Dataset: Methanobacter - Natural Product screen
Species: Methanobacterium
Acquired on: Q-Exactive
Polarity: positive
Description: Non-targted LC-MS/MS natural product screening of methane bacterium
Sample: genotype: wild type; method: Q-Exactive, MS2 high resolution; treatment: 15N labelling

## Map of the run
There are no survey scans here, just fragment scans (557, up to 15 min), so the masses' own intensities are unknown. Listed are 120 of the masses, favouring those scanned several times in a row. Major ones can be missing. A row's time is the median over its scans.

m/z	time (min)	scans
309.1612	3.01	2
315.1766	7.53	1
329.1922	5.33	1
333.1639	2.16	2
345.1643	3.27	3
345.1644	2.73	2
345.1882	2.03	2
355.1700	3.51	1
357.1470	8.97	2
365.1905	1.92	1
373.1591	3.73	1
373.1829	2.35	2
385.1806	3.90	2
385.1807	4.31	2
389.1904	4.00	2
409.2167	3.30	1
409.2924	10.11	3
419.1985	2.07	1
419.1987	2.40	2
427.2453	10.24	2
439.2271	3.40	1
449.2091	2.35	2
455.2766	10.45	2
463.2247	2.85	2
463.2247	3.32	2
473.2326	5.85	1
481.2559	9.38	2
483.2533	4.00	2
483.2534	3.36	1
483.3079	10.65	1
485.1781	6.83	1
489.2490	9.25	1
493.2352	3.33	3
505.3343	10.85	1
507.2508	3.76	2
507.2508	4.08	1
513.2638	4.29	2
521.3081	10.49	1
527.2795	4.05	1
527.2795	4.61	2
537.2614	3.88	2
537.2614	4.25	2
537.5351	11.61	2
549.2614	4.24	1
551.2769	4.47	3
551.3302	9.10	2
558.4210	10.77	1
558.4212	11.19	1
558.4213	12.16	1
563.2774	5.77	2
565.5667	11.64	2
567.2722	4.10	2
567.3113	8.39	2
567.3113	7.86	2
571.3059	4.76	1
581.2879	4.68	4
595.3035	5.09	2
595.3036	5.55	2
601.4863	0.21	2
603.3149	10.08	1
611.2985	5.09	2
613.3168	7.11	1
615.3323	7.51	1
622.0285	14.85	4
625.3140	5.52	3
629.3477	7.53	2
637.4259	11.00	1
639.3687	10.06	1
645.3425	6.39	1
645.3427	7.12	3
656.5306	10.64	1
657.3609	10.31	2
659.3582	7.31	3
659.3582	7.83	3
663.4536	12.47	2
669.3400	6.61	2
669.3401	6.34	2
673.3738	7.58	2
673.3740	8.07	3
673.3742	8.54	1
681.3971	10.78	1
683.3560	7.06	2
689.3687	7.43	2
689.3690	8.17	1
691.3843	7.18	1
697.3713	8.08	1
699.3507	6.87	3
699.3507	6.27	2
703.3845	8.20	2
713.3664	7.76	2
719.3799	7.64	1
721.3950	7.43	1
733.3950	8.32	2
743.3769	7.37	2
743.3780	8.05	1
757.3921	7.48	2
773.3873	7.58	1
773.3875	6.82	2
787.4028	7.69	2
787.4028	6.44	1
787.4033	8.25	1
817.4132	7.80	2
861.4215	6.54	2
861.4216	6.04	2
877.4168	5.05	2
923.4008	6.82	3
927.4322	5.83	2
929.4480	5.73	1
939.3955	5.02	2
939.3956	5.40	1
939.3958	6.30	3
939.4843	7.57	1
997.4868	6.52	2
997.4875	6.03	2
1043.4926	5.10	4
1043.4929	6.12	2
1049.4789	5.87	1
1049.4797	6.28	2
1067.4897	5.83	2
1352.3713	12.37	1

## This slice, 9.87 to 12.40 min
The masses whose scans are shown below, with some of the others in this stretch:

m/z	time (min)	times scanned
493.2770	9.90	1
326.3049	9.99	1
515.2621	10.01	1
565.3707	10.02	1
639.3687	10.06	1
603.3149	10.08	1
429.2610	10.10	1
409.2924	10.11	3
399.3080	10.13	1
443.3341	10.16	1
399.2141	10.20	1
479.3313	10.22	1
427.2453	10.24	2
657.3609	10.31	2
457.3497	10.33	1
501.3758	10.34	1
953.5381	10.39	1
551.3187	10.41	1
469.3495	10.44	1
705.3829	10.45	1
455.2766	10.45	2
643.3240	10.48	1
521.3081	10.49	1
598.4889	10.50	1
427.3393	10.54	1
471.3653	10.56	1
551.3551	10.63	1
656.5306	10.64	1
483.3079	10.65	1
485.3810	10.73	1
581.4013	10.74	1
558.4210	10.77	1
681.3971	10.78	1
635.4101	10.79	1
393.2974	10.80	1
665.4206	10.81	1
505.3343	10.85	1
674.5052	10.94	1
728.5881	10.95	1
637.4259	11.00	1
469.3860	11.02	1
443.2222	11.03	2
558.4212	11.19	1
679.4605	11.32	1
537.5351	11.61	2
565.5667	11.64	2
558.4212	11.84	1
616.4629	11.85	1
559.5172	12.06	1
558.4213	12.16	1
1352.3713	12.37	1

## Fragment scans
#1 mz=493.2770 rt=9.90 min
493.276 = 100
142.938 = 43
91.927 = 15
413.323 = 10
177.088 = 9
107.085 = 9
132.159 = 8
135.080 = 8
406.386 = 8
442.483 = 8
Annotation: Mass differences fit SO3 to 413.323. Fragments with one fitting formula: 107.085 C8H11+.

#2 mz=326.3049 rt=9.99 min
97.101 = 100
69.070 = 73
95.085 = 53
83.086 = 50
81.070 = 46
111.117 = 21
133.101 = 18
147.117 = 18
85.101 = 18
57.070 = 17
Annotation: Likely formula C20H36O2 ([M+NH4]+, ion C20H40NO2+).
Assigned peaks: 57.070 C4H9+; 69.070 C5H9+; 81.070 C6H9+; 83.086 C6H11+; 85.101 C6H13+; 95.085 C7H11+; 97.101 C7H13+; 111.117 C8H15+; 133.101 C10H13+; 147.117 C11H15+

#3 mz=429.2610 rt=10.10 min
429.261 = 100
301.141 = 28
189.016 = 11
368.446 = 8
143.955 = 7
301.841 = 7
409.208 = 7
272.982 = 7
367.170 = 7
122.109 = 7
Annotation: The ion is C24H38NaO5+. A better scan would help confirm this.

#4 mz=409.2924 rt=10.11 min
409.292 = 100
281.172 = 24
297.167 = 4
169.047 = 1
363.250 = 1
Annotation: Likely formula C22H42O5 ([M+Na]+, ion C22H42NaO5+). Class: Fatty Acyls.
Assigned peaks: 169.047 C6H10NaO4+; 281.172 C14H26NaO4+; 297.167 C14H26NaO5+; 363.250 C20H36NaO4+; 409.292 C22H42NaO5+ precursor

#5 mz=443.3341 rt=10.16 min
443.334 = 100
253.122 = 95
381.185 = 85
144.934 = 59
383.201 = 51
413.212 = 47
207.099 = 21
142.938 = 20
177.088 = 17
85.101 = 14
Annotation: Fragments with one fitting formula: 85.101 C6H13+.

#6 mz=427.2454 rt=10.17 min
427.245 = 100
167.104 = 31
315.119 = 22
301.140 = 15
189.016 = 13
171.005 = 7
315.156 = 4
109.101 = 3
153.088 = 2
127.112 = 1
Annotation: Likely formula C24H36O5 ([M+Na]+, ion C24H36NaO5+). Class: Benzene and substituted derivatives.
Assigned peaks: 109.101 C8H13+; 127.112 C8H15O+; 153.088 C7H14NaO2+; 167.104 C8H16NaO2+; 189.016 C8H6NaO4+; 301.140 C16H22NaO4+; 315.119 C16H20NaO5+; 315.156 C17H24NaO4+; 427.245 C24H36NaO5+ precursor
Ranked candidates for C24H36O5 [M+Na]+: CCCCC(CC)COC(=O)c1ccccc1C(=O)OCC(CC)CCC(C)=O (in silico): 0.08; 2-O-octanoyl 1-O-octyl benzene-1,2-dicarboxylate, CCCCCCCCOC(=O)c1ccccc1C(=O)OC(=O)CCCCCCC: 0.05; not listed: 0.87

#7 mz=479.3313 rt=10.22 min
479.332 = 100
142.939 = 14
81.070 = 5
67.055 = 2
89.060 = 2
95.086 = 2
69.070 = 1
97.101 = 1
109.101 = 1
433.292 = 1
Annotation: Fragments with one fitting formula: 109.101 C8H13+, 97.101 C7H13+, 95.086 C7H11+, 89.060 C4H9O2+, 81.070 C6H9+, 69.070 C5H9+, 67.055 C5H7+.

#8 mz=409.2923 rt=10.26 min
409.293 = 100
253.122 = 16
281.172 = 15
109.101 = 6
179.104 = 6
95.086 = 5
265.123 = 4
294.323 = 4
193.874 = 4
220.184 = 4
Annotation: The ion is C22H42NaO5+. A better scan would help confirm this.

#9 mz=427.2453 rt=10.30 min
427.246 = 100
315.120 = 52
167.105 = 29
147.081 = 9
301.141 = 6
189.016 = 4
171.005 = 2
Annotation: Likely formula C24H36O5 ([M+Na]+, ion C24H36NaO5+). Class: Benzene and substituted derivatives.
Assigned peaks: 147.081 C10H11O+; 167.105 C8H16NaO2+; 189.016 C8H6NaO4+; 301.141 C16H22NaO4+; 315.120 C16H20NaO5+; 427.246 C24H36NaO5+ precursor
Ranked candidates for C24H36O5 [M+Na]+: CCCCC(CC)COC(=O)c1ccccc1C(=O)OCC(CC)CCC(C)=O (in silico): 0.08; 2-O-octanoyl 1-O-octyl benzene-1,2-dicarboxylate, CCCCCCCCOC(=O)c1ccccc1C(=O)OC(=O)CCCCCCC: 0.05; not listed: 0.87

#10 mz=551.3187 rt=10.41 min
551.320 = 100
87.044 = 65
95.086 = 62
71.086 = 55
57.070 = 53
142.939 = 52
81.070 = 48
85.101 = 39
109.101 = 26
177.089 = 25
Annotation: Fragments with one fitting formula: 109.101 C8H13+, 95.086 C7H11+, 87.044 C4H7O2+, 85.101 C6H13+, 81.070 C6H9+, 71.086 C5H11+, 57.070 C4H9+. Candidate ion formulas, none certain: C28H48NaO9+ 0.12.

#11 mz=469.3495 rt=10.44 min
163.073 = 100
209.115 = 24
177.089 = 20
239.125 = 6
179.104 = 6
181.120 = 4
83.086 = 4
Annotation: Candidate ion formulas, none certain: C25H50NaO6+ 0.11.

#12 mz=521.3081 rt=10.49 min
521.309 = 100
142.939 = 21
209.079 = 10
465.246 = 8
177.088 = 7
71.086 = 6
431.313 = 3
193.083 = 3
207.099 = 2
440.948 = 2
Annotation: Mass differences fit C4H8 to 465.246. Fragments with one fitting formula: 71.086 C5H11+.

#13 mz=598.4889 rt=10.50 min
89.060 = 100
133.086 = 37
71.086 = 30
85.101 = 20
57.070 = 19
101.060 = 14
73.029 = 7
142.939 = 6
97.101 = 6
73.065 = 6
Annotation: [M+NH4]+ of C31H64O9; a weak lead is CCCCCCCCCCCCCCCOCCOCCOCCOCCOCCOCCOCCOCCO or something close to it. Class: Organooxygen compounds.
Assigned peaks: 57.070 C4H9+; 71.086 C5H11+; 73.029 C3H5O2+; 73.065 C4H9O+; 85.101 C6H13+; 97.101 C7H13+; 101.060 C5H9O2+

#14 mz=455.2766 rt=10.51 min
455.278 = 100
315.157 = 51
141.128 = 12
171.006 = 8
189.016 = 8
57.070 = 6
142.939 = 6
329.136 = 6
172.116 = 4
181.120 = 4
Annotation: Likely formula C26H40O5 ([M+Na]+, ion C26H40NaO5+). Class: Benzene and substituted derivatives.
Assigned peaks: 57.070 C4H9+; 141.128 C9H17O+; 181.120 C9H18NaO2+; 189.016 C8H6NaO4+; 329.136 C17H22NaO5+; 455.278 C26H40NaO5+ precursor

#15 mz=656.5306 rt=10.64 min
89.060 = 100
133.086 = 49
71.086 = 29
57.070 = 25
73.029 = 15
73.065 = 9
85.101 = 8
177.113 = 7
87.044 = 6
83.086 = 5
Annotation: [M+NH4]+ of C34H70O10; a weak lead is CCCCCCCCCCCCCCCCOCCOCCOCCOCCOCCOCCOCCOCCOCCO or something close to it. Class: Organooxygen compounds.
Assigned peaks: 57.070 C4H9+; 71.086 C5H11+; 73.029 C3H5O2+; 73.065 C4H9O+; 83.086 C6H11+; 85.101 C6H13+; 87.044 C4H7O2+

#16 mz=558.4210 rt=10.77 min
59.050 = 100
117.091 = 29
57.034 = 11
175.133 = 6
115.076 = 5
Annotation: C27H56O10, seen as [M+NH4]+; assigned to PPG (9), CC(O)COC(C)COC(C)COC(C)COC(C)COC(C)COC(C)COC(C)COC(C)CO. Class: Organooxygen compounds.
Assigned peaks: 57.034 C3H5O+; 59.050 C3H7O+; 115.076 C6H11O2+; 117.091 C6H13O2+; 175.133 C9H19O3+
Ranked candidates for C27H56O10 [M+NH4]+: PPG (9), CC(O)COC(C)COC(C)COC(C)COC(C)COC(C)COC(C)COC(C)COC(C)CO: 0.97; not listed: 0.03

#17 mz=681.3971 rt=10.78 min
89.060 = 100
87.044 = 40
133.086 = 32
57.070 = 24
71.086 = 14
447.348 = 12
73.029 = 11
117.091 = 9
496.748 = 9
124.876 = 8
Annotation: Fragments with one fitting formula: 133.086 C6H13O3+, 89.060 C4H9O2+, 87.044 C4H7O2+, 73.029 C3H5O2+, 71.086 C5H11+, 57.070 C4H9+. Candidate ion formulas, none certain: C40H57O9+ 0.18.

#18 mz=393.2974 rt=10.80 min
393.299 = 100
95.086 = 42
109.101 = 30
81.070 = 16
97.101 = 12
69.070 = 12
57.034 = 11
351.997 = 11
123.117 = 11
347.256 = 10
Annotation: Mass differences fit C2H6O to 347.256. Fragments with one fitting formula: 123.117 C9H15+, 109.101 C8H13+, 97.101 C7H13+, 95.086 C7H11+, 81.070 C6H9+, 69.070 C5H9+, 57.034 C3H5O+.

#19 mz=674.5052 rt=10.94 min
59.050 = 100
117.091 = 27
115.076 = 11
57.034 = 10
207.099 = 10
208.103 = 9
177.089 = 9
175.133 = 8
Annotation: Likely PPG (11), CC(O)COC(C)COC(C)COC(C)COC(C)COC(C)COC(C)COC(C)COC(C)COC(C)COC(C)CO (C33H68O12, [M+NH4]+). Class: Organooxygen compounds.
Assigned peaks: 57.034 C3H5O+; 59.050 C3H7O+; 115.076 C6H11O2+; 117.091 C6H13O2+; 175.133 C9H19O3+
Ranked candidates for C33H68O12 [M+NH4]+: PPG (11), CC(O)COC(C)COC(C)COC(C)COC(C)COC(C)COC(C)COC(C)COC(C)COC(C)COC(C)CO: 0.90; not listed: 0.10

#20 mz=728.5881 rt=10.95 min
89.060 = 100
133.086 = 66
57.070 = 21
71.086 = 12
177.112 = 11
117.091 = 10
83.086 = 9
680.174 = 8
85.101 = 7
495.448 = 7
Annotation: Likely formula C38H78O11 ([M+NH4]+, ion C38H82NO11+). Class: Organooxygen compounds.
Assigned peaks: 57.070 C4H9+; 71.086 C5H11+; 83.086 C6H11+; 85.101 C6H13+; 117.091 C6H13O2+
Ranked candidates for C38H78O11 [M+NH4]+: CCCCCCCCCCCCCCCCCCOCCOCCOCCOCCOCCOCCOCCOCCOCCOCCO: 0.38; CCCCCCCCCCOCCOCCOCCOCCOCCOCCOCCOCCOCCOCCOCCCCCCCC: 0.12; not listed: 0.50

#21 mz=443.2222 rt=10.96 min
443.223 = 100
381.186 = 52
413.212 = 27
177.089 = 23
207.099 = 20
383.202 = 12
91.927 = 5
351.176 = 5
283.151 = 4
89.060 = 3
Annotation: [M+Na]+ of C16H32N6O7; a weak lead is COCOCN(COC)c1nc(N(COC)COC)nc(N(COC)COC)n1 or something close to it. Class: Organonitrogen compounds.
Assigned peaks: 89.060 C4H9O2+; 383.202 C14H28N6NaO5+; 413.212 C15H30N6NaO6+; 443.223 C16H32N6NaO7+ precursor
Ranked candidates for C16H32N6O7 [M+Na]+: COCOCN(COC)c1nc(N(COC)COC)nc(N(COC)COC)n1: 0.27; COCN(COC)c1nc(N(COC)COC)nc(N(COC)COCCO)n1 (in silico): 0.12; not listed: 0.61

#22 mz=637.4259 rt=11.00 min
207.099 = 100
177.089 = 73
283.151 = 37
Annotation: Candidate ion formulas, none certain: C34H62NaO9+ 0.23.

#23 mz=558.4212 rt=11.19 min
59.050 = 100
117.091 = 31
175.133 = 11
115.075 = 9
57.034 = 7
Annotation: C27H56O10, seen as [M+NH4]+; assigned to PPG (9), CC(O)COC(C)COC(C)COC(C)COC(C)COC(C)COC(C)COC(C)COC(C)CO. Class: Organooxygen compounds.
Assigned peaks: 57.034 C3H5O+; 59.050 C3H7O+; 115.075 C6H11O2+; 117.091 C6H13O2+; 175.133 C9H19O3+
Ranked candidates for C27H56O10 [M+NH4]+: PPG (9), CC(O)COC(C)COC(C)COC(C)COC(C)COC(C)COC(C)COC(C)COC(C)CO: 0.96; not listed: 0.04

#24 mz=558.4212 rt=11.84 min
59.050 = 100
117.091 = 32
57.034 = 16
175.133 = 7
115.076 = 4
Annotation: C27H56O10, seen as [M+NH4]+; assigned to PPG (9), CC(O)COC(C)COC(C)COC(C)COC(C)COC(C)COC(C)COC(C)COC(C)CO. Class: Organooxygen compounds.
Assigned peaks: 57.034 C3H5O+; 59.050 C3H7O+; 115.076 C6H11O2+; 117.091 C6H13O2+; 175.133 C9H19O3+
Ranked candidates for C27H56O10 [M+NH4]+: PPG (9), CC(O)COC(C)COC(C)COC(C)COC(C)COC(C)COC(C)COC(C)COC(C)CO: 0.94; not listed: 0.06

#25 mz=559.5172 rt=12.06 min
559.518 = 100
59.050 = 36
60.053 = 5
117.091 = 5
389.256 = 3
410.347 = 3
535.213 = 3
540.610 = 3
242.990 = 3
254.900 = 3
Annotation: Fragments with one fitting formula: 59.050 C3H7O+. Candidate ion formulas, none certain: C36H67N2O2+ 0.09.

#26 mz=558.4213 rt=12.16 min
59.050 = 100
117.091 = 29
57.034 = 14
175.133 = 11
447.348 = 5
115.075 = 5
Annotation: C27H56O10, seen as [M+NH4]+; assigned to PPG (9), CC(O)COC(C)COC(C)COC(C)COC(C)COC(C)COC(C)COC(C)COC(C)CO. Class: Organooxygen compounds.
Assigned peaks: 57.034 C3H5O+; 59.050 C3H7O+; 115.075 C6H11O2+; 117.091 C6H13O2+; 175.133 C9H19O3+
Ranked candidates for C27H56O10 [M+NH4]+: PPG (9), CC(O)COC(C)COC(C)COC(C)COC(C)COC(C)COC(C)COC(C)COC(C)CO: 0.94; not listed: 0.06

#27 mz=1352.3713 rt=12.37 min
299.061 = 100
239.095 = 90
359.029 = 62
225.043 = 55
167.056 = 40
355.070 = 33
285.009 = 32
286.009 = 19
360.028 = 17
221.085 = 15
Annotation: Reads as siloxane background ion.

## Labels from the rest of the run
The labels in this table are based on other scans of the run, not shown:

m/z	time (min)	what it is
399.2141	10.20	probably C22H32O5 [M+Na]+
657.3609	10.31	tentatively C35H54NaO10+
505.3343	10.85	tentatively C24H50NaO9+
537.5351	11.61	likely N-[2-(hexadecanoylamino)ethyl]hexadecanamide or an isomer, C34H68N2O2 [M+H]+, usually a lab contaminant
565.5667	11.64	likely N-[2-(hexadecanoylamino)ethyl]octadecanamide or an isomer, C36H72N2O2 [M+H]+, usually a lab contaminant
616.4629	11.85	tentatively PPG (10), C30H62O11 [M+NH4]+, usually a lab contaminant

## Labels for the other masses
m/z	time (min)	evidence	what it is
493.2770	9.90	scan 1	unknown
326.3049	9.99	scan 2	probably C20H36O2 [M+NH4]+
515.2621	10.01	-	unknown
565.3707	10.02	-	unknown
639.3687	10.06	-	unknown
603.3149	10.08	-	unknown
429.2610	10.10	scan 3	probably C24H38NaO5+
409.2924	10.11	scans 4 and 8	probably C22H42O5 [M+Na]+
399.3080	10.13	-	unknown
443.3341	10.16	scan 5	unknown
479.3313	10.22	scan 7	unknown
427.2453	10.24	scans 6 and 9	probably C24H36O5 [M+Na]+
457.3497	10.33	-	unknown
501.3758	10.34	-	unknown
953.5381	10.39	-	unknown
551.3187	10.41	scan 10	unknown
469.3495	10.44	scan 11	unknown
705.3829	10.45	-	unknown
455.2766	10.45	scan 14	probably C26H40O5 [M+Na]+
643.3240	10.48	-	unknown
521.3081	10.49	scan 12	unknown
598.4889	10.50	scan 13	tentatively CCCCCCCCCCCCCCCOCCOCCOCCOCCOCCOCCOCCOCCO or an isomer, C31H64O9 [M+NH4]+, usually a lab contaminant
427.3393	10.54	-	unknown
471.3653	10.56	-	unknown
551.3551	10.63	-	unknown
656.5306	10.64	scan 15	tentatively CCCCCCCCCCCCCCCCOCCOCCOCCOCCOCCOCCOCCOCCOCCO or an isomer, C34H70O10 [M+NH4]+, usually a lab contaminant
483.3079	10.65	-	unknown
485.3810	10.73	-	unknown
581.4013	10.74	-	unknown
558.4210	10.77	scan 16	PPG (9), C27H56O10 [M+NH4]+, usually a lab contaminant
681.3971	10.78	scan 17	unknown
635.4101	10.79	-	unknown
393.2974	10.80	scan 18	unknown
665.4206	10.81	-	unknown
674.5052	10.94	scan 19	likely PPG (11), C33H68O12 [M+NH4]+, usually a lab contaminant
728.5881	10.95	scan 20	probably C38H78O11 [M+NH4]+
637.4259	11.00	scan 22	unknown
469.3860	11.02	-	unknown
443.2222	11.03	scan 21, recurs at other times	tentatively COCOCN(COC)c1nc(N(COC)COC)nc(N(COC)COC)n1 or an isomer, C16H32N6O7 [M+Na]+, usually a lab contaminant (perhaps background, or a peak's tail)
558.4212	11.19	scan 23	PPG (9), C27H56O10 [M+NH4]+, usually a lab contaminant
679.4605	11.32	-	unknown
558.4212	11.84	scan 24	PPG (9), C27H56O10 [M+NH4]+, usually a lab contaminant
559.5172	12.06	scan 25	unknown
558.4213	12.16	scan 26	PPG (9), C27H56O10 [M+NH4]+, usually a lab contaminant
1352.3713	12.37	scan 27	probably a siloxane background ion